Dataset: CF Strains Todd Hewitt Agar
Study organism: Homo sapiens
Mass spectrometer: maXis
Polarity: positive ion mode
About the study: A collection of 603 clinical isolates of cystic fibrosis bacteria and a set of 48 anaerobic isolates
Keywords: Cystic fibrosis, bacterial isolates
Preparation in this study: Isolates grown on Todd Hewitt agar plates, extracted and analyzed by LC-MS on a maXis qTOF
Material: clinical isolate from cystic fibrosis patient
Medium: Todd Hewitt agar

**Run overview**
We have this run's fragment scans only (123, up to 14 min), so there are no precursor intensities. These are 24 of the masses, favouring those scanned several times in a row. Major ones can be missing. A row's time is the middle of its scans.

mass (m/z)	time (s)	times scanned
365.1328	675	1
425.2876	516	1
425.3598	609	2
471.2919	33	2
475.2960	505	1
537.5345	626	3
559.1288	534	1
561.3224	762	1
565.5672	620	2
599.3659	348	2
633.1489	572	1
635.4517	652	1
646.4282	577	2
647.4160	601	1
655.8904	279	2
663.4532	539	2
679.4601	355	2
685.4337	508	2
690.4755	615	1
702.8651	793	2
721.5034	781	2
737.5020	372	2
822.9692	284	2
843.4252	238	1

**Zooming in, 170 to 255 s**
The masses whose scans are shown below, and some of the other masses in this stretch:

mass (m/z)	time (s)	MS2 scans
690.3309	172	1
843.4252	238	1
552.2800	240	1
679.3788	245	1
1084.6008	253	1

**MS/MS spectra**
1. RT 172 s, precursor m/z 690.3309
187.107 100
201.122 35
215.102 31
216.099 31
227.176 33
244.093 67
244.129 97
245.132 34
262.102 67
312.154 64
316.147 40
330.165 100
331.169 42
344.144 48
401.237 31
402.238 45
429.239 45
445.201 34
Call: Likely formula C28H47N7O13 ([M+H]+, ion C28H48N7O13+). This scan alone may not settle the call. Confidence 0.75.
Fragment ions: 187.107 C8H15N2O3+; 201.122 C9H17N2O3+; 216.099 C9H10N7+; 227.176 C12H23N2O2+; 402.238 C22H32N3O4+

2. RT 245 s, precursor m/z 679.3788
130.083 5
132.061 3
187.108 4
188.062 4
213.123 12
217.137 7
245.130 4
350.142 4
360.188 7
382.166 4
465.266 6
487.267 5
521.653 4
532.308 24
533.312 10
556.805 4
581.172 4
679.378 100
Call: Tentative composition C34H52N6NaO7+. This ion alone may not settle the call. Confidence 0.68.

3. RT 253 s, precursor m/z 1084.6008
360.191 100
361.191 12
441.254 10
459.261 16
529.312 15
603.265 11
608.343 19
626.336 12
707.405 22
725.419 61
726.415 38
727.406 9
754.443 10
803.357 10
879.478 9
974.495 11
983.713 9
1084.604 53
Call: Tentative composition C52H82N11O14+. Confidence 0.58.
Fragment ions: 803.357 C36H51N8O13+; 1084.604 precursor

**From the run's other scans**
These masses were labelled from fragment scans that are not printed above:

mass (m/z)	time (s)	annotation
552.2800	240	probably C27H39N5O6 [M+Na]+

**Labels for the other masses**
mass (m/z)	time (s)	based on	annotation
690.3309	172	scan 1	probably C28H47N7O13 [M+H]+
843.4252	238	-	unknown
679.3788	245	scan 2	tentatively C34H52N6NaO7+
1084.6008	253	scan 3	tentatively C52H82N11O14+